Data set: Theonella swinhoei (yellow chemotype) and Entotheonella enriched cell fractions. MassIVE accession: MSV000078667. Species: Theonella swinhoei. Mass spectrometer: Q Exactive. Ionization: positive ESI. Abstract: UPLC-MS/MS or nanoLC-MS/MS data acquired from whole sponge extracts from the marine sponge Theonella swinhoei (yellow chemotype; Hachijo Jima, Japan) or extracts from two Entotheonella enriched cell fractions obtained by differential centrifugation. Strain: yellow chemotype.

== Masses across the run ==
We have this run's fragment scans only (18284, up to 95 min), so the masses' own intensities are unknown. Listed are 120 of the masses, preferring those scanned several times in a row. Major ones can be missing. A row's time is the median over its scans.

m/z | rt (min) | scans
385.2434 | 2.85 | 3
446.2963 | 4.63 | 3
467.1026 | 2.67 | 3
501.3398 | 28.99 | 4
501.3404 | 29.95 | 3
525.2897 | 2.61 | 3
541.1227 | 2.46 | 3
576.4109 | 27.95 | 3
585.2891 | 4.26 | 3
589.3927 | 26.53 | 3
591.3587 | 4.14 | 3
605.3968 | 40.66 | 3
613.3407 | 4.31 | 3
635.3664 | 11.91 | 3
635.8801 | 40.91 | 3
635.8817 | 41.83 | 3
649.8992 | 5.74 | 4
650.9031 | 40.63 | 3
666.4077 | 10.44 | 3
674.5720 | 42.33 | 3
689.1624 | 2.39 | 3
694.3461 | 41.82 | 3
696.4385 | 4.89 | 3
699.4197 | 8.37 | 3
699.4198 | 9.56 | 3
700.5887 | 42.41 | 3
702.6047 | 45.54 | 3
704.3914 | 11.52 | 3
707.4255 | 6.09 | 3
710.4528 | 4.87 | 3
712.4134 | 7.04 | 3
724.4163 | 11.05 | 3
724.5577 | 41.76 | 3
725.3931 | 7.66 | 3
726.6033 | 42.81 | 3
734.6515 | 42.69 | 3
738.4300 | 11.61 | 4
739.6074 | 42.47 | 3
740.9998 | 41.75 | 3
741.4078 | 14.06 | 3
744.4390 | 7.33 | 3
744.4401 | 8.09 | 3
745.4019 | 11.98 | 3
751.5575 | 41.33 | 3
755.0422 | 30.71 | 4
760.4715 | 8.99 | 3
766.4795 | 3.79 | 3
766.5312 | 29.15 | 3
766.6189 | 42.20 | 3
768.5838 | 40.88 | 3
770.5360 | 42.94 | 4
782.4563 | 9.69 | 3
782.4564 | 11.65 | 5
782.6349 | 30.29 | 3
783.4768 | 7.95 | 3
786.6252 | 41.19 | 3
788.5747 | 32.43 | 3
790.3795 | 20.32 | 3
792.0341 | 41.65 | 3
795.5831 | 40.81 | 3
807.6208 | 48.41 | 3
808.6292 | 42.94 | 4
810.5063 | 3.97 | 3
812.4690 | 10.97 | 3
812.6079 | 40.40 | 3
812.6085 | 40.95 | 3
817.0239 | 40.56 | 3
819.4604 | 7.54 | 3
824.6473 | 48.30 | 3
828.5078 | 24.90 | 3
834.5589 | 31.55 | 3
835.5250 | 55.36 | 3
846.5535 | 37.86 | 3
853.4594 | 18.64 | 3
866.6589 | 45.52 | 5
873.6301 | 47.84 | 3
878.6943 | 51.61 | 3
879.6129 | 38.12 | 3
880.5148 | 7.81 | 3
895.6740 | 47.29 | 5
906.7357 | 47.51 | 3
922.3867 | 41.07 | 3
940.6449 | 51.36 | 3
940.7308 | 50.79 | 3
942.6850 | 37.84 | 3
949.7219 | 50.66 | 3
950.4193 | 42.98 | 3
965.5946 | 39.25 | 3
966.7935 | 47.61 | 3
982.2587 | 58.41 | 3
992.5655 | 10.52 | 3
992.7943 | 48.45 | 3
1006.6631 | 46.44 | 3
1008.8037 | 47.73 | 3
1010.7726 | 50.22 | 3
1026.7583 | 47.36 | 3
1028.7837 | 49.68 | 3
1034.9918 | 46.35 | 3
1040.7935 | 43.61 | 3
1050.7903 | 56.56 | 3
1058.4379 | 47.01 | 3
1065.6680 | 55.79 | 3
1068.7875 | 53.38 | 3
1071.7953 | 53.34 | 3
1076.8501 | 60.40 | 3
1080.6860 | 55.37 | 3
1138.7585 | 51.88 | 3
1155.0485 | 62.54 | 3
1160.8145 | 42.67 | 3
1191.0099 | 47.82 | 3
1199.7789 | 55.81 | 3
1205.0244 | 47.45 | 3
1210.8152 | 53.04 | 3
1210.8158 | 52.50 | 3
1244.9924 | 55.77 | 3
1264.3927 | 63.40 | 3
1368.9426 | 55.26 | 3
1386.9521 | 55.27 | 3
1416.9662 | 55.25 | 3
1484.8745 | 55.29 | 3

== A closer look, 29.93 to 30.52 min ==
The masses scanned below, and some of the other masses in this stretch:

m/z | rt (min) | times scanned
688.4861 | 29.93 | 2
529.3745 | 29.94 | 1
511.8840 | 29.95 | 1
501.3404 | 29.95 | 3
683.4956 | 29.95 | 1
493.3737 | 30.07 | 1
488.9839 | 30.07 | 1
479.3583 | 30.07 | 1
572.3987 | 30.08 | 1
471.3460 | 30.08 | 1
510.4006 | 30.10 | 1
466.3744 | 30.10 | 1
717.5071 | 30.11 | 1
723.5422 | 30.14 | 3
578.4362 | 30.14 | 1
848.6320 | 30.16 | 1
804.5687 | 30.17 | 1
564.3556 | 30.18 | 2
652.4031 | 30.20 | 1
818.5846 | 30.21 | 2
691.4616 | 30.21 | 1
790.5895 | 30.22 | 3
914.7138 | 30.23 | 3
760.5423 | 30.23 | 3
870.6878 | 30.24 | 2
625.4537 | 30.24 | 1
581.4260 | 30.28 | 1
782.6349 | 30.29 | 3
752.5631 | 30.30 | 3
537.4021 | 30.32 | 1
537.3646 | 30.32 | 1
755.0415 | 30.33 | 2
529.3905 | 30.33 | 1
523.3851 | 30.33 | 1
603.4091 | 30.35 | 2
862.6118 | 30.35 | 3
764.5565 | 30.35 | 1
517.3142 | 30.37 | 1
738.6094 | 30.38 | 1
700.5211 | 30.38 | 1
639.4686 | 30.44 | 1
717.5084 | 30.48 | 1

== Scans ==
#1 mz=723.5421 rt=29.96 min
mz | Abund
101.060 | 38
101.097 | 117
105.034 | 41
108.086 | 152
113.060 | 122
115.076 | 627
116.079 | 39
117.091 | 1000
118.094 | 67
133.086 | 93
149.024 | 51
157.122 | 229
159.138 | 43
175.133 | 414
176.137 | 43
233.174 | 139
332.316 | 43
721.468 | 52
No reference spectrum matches. Tentative formulas, best first: C42H75O9+ 0.30.

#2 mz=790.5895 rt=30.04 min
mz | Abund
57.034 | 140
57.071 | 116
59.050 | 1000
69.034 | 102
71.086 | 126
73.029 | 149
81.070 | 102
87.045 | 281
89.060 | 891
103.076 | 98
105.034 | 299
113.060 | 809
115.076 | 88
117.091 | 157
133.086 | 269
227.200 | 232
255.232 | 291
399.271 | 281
Ion formula probably C39H84NO14+. This spectrum alone may not be enough to confirm it. (p = 0.60).
Fragment ions: 399.271 C29H35O+; 255.232 C16H31O2+; 227.200 C14H27O2+; 117.091 C6H13O2+; 115.076 C6H11O2+; 113.060 C6H9O2+; 105.034 C7H5O+; 103.076 C5H11O2+; 89.060 C4H9O2+; 87.045 C4H7O2+; 81.070 C6H9+; 73.029 C3H5O2+; 71.086 C5H11+; 69.034 C4H5O+; 59.050 C3H7O+; 57.071 C4H9+; 57.034 C3H5O+
Structure candidates for C39H80O14 [M+NH4]+, most likely first: CCCCCCCCCCCCCOCCOCCOCCOCCOCCOCCOCCOCCOCCOCCOCCOCCOCCO (14%); CC(C)CCCCCCCCCCOCCOCCOCCOCCOCCOCCOCCOCCOCCOCCOCCOCCOCCO (3%); something else (83%)

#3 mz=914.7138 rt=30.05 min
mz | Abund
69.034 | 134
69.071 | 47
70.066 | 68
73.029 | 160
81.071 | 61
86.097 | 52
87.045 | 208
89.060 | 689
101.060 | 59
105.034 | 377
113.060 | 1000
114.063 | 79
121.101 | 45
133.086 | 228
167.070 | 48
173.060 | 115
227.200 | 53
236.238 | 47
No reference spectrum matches. No confident formula. Small ions: 89.060 C4H9O2+, 87.045 C4H7O2+, 86.097 C5H12N+, 81.071 C6H9+, 73.029 C3H5O2+, 70.066 C4H8N+.

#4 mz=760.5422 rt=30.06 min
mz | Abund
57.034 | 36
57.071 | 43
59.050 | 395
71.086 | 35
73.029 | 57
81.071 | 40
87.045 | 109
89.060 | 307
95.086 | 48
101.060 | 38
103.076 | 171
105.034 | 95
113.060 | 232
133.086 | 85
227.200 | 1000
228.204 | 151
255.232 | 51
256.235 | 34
Tentatively CCCCCCCCCCCC(=O)OCCOCCOCCOCCOCCOCCOCCOCCOCCOCCOCCOCCOC or a related isomer (C37H74O14, [M+NH4]+). (p = 0.51).
Fragment ions: 255.232 C16H31O2+; 227.200 C14H27O2+; 113.060 C6H9O2+; 105.034 C7H5O+; 103.076 C5H11O2+; 95.086 C7H11+; 89.060 C4H9O2+; 87.045 C4H7O2+; 81.071 C6H9+; 73.029 C3H5O2+; 59.050 C3H7O+; 57.071 C4H9+
Structure candidates for C37H74O14 [M+NH4]+, most likely first: CCCCCCCCCCCC(=O)OCCOCCOCCOCCOCCOCCOCCOCCOCCOCCOCCOCCOC (33%); something else (67%)

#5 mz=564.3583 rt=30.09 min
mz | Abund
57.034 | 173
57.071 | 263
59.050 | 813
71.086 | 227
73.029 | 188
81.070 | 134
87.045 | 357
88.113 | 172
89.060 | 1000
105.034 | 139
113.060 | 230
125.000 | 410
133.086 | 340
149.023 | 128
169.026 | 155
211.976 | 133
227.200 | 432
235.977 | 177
Ion C24H55NO11P+, likely [M+NH4]+ of C24H51O11P; structure open. (p = 0.80).
Fragment ions: 227.200 C14H27O2+; 169.026 C4H10O5P+; 125.000 C2H6O4P+; 113.060 C6H9O2+; 105.034 C7H5O+; 89.060 C4H9O2+; 87.045 C4H7O2+; 81.070 C6H9+; 73.029 C3H5O2+; 71.086 C5H11+; 59.050 C3H7O+; 57.071 C4H9+; 57.034 C3H5O+
Structure candidates for C24H51O11P [M+NH4]+, most likely first: CCCCCCCCCCOCCOCCOCCOCCOCCOCCOCCOP(=O)(O)O (in silico) (17%); something else (83%)

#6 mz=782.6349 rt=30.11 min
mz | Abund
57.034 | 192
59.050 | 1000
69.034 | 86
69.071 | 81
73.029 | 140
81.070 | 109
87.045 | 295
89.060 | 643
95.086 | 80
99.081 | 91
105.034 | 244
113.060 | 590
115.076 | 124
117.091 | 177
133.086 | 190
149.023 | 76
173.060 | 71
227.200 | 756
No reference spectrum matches. No confident formula. Small ions: 89.060 C4H9O2+, 87.045 C4H7O2+, 73.029 C3H5O2+, 69.071 C5H9+, 59.050 C3H7O+, 57.034 C3H5O+.

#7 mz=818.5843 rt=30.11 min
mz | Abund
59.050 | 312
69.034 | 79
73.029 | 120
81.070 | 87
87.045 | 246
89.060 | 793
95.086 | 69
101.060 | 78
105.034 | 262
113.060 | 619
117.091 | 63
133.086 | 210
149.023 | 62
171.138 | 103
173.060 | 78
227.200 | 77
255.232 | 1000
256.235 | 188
Ion formula probably C40H84NO15+. (p = 0.56).
Fragment ions: 255.232 C16H31O2+; 227.200 C14H27O2+; 171.138 C10H19O2+; 117.091 C6H13O2+; 113.060 C6H9O2+; 105.034 C7H5O+; 101.060 C5H9O2+; 95.086 C7H11+; 89.060 C4H9O2+; 87.045 C4H7O2+; 81.070 C6H9+; 73.029 C3H5O2+; 69.034 C4H5O+; 59.050 C3H7O+
Structure candidates for C40H80O15 [M+NH4]+, most likely first: CCCCCCCCCCCCCC(=O)OCCOCCOCCOCCOCCOCCOCCOCCOCCOCCOCCOCCOCCO (28%); something else (72%)

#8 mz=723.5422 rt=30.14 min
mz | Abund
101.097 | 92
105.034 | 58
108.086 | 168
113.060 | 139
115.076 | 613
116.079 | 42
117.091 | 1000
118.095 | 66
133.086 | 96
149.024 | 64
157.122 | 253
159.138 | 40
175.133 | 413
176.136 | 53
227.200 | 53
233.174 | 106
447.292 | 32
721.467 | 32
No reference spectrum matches. Tentative formulas, best first: C42H75O9+ 0.28.

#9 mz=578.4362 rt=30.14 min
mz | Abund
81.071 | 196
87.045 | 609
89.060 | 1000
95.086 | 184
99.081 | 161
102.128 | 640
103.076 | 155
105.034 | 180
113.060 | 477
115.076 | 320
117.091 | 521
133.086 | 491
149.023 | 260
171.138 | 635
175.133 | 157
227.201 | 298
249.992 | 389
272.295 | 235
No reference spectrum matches. No confident formula. Small ions: 102.128 C6H16N+, 89.060 C4H9O2+, 87.045 C4H7O2+, 81.071 C6H9+.

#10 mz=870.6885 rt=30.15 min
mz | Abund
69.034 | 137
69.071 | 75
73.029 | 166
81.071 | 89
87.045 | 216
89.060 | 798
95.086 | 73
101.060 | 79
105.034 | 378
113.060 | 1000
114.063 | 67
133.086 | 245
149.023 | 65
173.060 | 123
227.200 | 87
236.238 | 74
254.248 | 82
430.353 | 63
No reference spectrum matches. No confident formula. Small ions: 89.060 C4H9O2+, 87.045 C4H7O2+, 81.071 C6H9+, 73.029 C3H5O2+, 69.071 C5H9+.

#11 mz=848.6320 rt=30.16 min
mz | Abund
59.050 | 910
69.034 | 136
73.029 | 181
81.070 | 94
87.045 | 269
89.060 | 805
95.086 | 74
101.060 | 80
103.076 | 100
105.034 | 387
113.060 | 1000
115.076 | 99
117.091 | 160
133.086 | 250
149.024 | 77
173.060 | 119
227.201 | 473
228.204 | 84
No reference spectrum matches. No confident formula. Small ions: 89.060 C4H9O2+, 87.045 C4H7O2+, 81.070 C6H9+, 73.029 C3H5O2+, 59.050 C3H7O+.

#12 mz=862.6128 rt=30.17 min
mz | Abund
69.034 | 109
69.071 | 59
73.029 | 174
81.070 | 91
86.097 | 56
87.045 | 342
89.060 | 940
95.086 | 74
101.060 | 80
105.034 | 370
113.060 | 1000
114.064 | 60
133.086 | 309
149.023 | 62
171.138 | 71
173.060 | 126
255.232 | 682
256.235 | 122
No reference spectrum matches. No confident formula. Small ions: 89.060 C4H9O2+, 87.045 C4H7O2+, 86.097 C5H12N+, 81.070 C6H9+, 73.029 C3H5O2+, 69.071 C5H9+.

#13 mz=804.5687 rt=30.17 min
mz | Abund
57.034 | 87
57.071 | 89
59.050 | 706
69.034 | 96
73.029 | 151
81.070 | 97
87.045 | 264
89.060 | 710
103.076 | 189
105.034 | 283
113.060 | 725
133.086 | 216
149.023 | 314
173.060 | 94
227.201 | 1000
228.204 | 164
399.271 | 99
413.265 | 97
Tentatively CCCCCCCCCCCC(=O)OCCOCCOCCOCCOCCOCCOCCOCCOCCOCCOCCOCCOCCOC or a related isomer (C39H78O15, [M+NH4]+). (p = 0.67).
Fragment ions: 227.201 C14H27O2+; 113.060 C6H9O2+; 105.034 C7H5O+; 103.076 C5H11O2+; 89.060 C4H9O2+; 87.045 C4H7O2+; 81.070 C6H9+; 73.029 C3H5O2+; 69.034 C4H5O+; 59.050 C3H7O+; 57.071 C4H9+; 57.034 C3H5O+

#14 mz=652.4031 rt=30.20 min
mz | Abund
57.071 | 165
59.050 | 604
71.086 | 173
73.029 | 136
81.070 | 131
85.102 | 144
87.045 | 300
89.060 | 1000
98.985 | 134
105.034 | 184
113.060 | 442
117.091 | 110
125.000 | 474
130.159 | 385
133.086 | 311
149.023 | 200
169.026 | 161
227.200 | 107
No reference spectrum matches. No confident formula. Small ions: 130.159 C8H20N+, 89.060 C4H9O2+, 87.045 C4H7O2+, 85.102 C6H13+, 73.029 C3H5O2+, 71.086 C5H11+, 59.050 C3H7O+, 57.071 C4H9+.

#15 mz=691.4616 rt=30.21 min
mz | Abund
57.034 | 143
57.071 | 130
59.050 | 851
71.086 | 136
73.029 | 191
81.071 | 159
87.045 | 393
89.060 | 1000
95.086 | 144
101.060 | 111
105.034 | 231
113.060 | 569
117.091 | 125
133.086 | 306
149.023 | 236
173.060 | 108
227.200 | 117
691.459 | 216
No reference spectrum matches. Tentative formulas, best first: C36H67O12+ 0.14. Small ions: 89.060 C4H9O2+, 87.045 C4H7O2+, 81.071 C6H9+, 73.029 C3H5O2+, 71.086 C5H11+, 59.050 C3H7O+, 57.071 C4H9+, 57.034 C3H5O+.

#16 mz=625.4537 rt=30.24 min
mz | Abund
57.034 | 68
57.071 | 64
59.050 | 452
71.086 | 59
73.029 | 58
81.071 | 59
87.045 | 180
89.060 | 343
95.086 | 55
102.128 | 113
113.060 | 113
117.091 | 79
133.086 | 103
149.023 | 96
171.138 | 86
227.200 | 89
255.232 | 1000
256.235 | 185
Composition C32H65O11+; not identified further. This ion alone may not settle the call. (p = 0.97).
Fragment ions: 255.232 C16H31O2+; 227.200 C14H27O2+; 171.138 C10H19O2+; 117.091 C6H13O2+; 113.060 C6H9O2+; 95.086 C7H11+; 89.060 C4H9O2+; 87.045 C4H7O2+; 81.071 C6H9+; 73.029 C3H5O2+; 71.086 C5H11+; 59.050 C3H7O+; 57.071 C4H9+; 57.034 C3H5O+

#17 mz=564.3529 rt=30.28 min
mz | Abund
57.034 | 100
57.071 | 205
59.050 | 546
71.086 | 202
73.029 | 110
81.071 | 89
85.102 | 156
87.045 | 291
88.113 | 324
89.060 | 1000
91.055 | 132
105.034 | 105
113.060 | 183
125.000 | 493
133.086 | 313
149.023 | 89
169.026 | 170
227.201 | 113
Ion formula probably C24H55NO11P+. (p = 0.84).
Fragment ions: 227.201 C14H27O2+; 169.026 C4H10O5P+; 125.000 C2H6O4P+; 113.060 C6H9O2+; 105.034 C7H5O+; 91.055 C7H7+; 89.060 C4H9O2+; 87.045 C4H7O2+; 85.102 C6H13+; 81.071 C6H9+; 73.029 C3H5O2+; 71.086 C5H11+; 59.050 C3H7O+; 57.071 C4H9+; 57.034 C3H5O+

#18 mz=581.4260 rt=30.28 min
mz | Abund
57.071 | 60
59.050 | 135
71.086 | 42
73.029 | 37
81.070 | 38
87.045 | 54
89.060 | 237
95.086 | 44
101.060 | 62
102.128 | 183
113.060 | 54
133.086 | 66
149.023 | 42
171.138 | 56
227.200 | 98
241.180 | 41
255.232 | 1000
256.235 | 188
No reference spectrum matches. Tentative formulas, best first: C31H57N4O6+ 0.13. Small ions: 102.128 C6H16N+, 89.060 C4H9O2+, 87.045 C4H7O2+, 59.050 C3H7O+, 57.071 C4H9+.

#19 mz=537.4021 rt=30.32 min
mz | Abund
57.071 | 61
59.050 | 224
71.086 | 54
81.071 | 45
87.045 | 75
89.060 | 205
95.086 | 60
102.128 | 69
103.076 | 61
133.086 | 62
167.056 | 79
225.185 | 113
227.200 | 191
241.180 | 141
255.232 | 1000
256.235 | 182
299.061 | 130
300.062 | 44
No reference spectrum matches. Tentative formulas, best first: C28H57O9+ 0.26. Small ions: 102.128 C6H16N+, 89.060 C4H9O2+, 87.045 C4H7O2+, 71.086 C5H11+, 59.050 C3H7O+, 57.071 C4H9+.

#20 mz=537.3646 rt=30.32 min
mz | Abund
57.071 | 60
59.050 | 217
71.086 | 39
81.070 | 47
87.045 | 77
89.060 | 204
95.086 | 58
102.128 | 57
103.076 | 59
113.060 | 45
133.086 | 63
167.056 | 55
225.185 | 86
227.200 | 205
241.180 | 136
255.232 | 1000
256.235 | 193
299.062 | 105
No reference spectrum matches. No confident formula. Small ions: 102.128 C6H16N+, 89.060 C4H9O2+, 87.045 C4H7O2+, 59.050 C3H7O+, 57.071 C4H9+.

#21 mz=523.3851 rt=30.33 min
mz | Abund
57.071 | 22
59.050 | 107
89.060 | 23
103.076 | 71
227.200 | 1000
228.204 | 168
Tentatively CCCCCCCCCCCC(=O)OCCOCCOCCOCCOCCOCCOCCOC or a related isomer (C27H54O9, [M+H]+). (p = 0.51).
Fragment ions: 227.200 C14H27O2+; 103.076 C5H11O2+; 59.050 C3H7O+
Structure candidates for C27H54O9 [M+H]+, most likely first: CCCCCCCCCCCC(=O)OCCOCCOCCOCCOCCOCCOCCOC (39%); something else (61%)

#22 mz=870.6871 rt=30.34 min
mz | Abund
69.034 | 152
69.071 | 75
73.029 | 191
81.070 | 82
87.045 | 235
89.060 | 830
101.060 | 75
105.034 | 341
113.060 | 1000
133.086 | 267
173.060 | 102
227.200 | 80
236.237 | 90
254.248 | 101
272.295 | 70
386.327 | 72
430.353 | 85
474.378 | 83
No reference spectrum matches. No confident formula. Small ions: 89.060 C4H9O2+, 87.045 C4H7O2+, 73.029 C3H5O2+, 69.071 C5H9+.

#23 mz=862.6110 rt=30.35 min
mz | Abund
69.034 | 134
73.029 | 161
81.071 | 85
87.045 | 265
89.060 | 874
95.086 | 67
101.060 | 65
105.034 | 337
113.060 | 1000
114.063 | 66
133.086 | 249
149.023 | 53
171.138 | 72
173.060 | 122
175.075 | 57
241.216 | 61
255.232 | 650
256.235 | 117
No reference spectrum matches. No confident formula. Small ions: 89.060 C4H9O2+, 87.045 C4H7O2+, 81.071 C6H9+, 73.029 C3H5O2+.

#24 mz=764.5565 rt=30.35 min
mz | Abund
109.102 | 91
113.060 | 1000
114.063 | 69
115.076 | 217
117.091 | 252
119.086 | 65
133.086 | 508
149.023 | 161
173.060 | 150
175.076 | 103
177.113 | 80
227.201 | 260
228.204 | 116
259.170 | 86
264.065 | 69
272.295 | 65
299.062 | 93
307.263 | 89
Ion formula probably C44H79NO7P+. (p = 0.51).
Fragment ions: 307.263 C20H35O2+; 272.295 C17H38NO+; 259.170 C17H23O2+; 227.201 C14H27O2+; 175.076 C11H11O2+; 119.086 C9H11+; 117.091 C6H13O2+; 115.076 C6H11O2+; 113.060 C6H9O2+; 109.102 C8H13+

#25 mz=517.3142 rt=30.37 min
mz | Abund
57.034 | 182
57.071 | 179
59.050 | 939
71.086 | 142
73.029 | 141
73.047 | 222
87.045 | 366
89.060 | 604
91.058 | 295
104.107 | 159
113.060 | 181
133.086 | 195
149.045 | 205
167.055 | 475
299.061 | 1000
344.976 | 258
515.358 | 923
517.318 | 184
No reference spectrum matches. No confident formula. Small ions: 104.107 C5H14NO+, 89.060 C4H9O2+, 87.045 C4H7O2+, 73.029 C3H5O2+, 71.086 C5H11+, 59.050 C3H7O+, 57.071 C4H9+, 57.034 C3H5O+.

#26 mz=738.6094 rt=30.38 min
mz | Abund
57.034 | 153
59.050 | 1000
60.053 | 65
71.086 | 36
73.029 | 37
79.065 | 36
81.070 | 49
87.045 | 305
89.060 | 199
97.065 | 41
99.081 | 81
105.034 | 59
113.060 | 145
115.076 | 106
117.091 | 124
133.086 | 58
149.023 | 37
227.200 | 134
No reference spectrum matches. Tentative formulas, best first: C40H84NO10+ 0.41; C47H80NO5+ 0.16. Small ions: 89.060 C4H9O2+, 87.045 C4H7O2+, 59.050 C3H7O+, 57.034 C3H5O+.

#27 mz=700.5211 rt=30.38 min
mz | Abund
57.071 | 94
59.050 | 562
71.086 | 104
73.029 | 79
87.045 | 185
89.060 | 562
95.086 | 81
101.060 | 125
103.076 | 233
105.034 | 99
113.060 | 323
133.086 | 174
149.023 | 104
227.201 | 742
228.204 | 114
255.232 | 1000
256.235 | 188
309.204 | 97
Ion formula probably C35H74NO12+. (p = 0.68).
Fragment ions: 255.232 C16H31O2+; 227.201 C14H27O2+; 113.060 C6H9O2+; 105.034 C7H5O+; 103.076 C5H11O2+; 101.060 C5H9O2+; 95.086 C7H11+; 89.060 C4H9O2+; 87.045 C4H7O2+; 73.029 C3H5O2+; 71.086 C5H11+; 59.050 C3H7O+; 57.071 C4H9+
Structure candidates for C35H70O12 [M+NH4]+, most likely first: CCCCCCCCCCCCCC(=O)OCCOCCOCCOCCOCCOCCOCCOCCOCCOCCOC (29%); something else (71%)

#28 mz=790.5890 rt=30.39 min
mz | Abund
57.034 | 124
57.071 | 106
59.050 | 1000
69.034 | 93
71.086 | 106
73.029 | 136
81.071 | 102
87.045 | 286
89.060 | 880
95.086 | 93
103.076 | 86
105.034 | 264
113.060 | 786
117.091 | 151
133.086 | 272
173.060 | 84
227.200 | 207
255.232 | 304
Ion formula probably C39H84NO14+. This spectrum alone may not be enough to confirm it. (p = 0.55).
Fragment ions: 255.232 C16H31O2+; 227.200 C14H27O2+; 117.091 C6H13O2+; 113.060 C6H9O2+; 105.034 C7H5O+; 103.076 C5H11O2+; 95.086 C7H11+; 89.060 C4H9O2+; 87.045 C4H7O2+; 81.071 C6H9+; 73.029 C3H5O2+; 71.086 C5H11+; 69.034 C4H5O+; 59.050 C3H7O+; 57.071 C4H9+; 57.034 C3H5O+
Structure candidates for C39H80O14 [M+NH4]+, most likely first: CCCCCCCCCCCCCOCCOCCOCCOCCOCCOCCOCCOCCOCCOCCOCCOCCOCCO (12%); something else (88%)

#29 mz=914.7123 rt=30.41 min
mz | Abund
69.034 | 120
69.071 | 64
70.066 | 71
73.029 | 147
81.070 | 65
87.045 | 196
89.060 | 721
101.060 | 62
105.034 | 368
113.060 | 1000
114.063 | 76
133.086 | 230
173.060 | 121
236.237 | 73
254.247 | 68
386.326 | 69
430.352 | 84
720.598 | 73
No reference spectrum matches. No confident formula. Small ions: 89.060 C4H9O2+, 87.045 C4H7O2+, 73.029 C3H5O2+, 70.066 C4H8N+, 69.071 C5H9+.

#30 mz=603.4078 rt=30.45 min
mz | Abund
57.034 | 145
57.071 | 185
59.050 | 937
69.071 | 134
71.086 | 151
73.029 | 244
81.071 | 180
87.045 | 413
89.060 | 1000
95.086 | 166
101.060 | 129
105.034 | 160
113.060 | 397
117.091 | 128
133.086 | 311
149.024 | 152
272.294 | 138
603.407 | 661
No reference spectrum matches. Tentative formulas, best first: C32H59O10+ 0.21. Small ions: 89.060 C4H9O2+, 87.045 C4H7O2+, 81.071 C6H9+, 73.029 C3H5O2+, 71.086 C5H11+, 69.071 C5H9+, 59.050 C3H7O+, 57.071 C4H9+, 57.034 C3H5O+.

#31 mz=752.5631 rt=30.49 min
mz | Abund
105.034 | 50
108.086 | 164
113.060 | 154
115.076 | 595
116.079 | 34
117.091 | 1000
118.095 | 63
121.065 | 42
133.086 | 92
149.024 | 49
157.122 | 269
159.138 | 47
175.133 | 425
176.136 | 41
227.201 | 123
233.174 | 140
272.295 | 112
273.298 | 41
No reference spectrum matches. Tentative formulas, best first: C43H78NO9+ 0.15; C50H74NO4+ 0.08.

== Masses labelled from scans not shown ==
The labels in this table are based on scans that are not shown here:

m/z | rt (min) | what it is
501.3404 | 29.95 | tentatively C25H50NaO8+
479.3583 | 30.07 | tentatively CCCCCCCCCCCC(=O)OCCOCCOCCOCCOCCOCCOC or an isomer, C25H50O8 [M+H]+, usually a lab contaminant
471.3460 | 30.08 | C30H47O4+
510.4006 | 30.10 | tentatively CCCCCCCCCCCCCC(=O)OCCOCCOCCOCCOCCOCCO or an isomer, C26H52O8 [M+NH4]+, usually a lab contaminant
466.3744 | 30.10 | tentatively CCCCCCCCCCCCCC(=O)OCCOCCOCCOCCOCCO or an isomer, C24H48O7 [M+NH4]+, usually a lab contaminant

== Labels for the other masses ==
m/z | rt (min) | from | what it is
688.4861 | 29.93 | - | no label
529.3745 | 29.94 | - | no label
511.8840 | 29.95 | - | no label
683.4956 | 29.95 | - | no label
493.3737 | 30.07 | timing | probably [M+H]+ of the molecule that gives 510.4006 (tentatively CCCCCCCCCCCCCC(=O)OCCOCCOCCOCCOCCOCCO or an isomer), usually a lab contaminant
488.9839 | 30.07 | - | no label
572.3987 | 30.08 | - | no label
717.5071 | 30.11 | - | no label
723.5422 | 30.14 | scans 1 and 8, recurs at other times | no label (perhaps background, or a peak's tail)
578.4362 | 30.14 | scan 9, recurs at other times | no label (perhaps background, or a peak's tail)
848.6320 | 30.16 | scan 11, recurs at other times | no label (perhaps background, or a peak's tail)
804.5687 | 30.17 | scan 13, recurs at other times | tentatively CCCCCCCCCCCC(=O)OCCOCCOCCOCCOCCOCCOCCOCCOCCOCCOCCOCCOCCOC or an isomer, C39H78O15 [M+NH4]+, usually a lab contaminant (perhaps background, or a peak's tail)
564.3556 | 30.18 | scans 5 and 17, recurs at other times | probably C24H51O11P [M+NH4]+ (perhaps background, or a peak's tail)
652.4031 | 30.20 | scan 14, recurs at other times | no label (perhaps background, or a peak's tail)
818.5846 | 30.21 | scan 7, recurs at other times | tentatively C40H84NO15+ (perhaps background, or a peak's tail)
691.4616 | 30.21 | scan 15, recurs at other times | no label (perhaps background, or a peak's tail)
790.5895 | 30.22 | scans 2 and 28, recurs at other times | tentatively C39H84NO14+ (perhaps background, or a peak's tail)
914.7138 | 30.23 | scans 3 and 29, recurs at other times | no label (perhaps background, or a peak's tail)
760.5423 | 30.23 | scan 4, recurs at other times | tentatively CCCCCCCCCCCC(=O)OCCOCCOCCOCCOCCOCCOCCOCCOCCOCCOCCOCCOC or an isomer, C37H74O14 [M+NH4]+, usually a lab contaminant (perhaps background, or a peak's tail)
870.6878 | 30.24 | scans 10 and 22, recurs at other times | no label (perhaps background, or a peak's tail)
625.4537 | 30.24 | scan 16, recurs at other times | probably C32H65O11+ (perhaps background, or a peak's tail)
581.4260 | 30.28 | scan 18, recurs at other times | no label (perhaps background, or a peak's tail)
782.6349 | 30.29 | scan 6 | no label
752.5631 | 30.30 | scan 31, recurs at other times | no label (perhaps background, or a peak's tail)
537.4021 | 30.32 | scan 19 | no label
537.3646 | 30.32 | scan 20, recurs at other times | no label (perhaps background, or a peak's tail)
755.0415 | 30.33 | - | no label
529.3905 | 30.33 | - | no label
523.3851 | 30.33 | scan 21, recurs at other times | tentatively CCCCCCCCCCCC(=O)OCCOCCOCCOCCOCCOCCOCCOC or an isomer, C27H54O9 [M+H]+, usually a lab contaminant (perhaps background, or a peak's tail)
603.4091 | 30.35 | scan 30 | no label
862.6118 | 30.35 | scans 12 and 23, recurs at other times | no label (perhaps background, or a peak's tail)
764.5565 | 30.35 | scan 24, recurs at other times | tentatively C44H79NO7P+ (perhaps background, or a peak's tail)
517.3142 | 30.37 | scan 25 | no label
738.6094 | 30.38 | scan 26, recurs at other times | no label (perhaps background, or a peak's tail)
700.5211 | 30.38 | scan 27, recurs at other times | tentatively C35H74NO12+ (perhaps background, or a peak's tail)
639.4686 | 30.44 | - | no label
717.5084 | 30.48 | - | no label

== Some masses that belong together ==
- At 30.10 min, 2 masses probably come from one molecule, tentatively CCCCCCCCCCCCCC(=O)OCCOCCOCCOCCOCCOCCO or an isomer (C26H52O8), usually a lab contaminant: 510.4006 [M+NH4]+ and 493.3737 [M+H]+.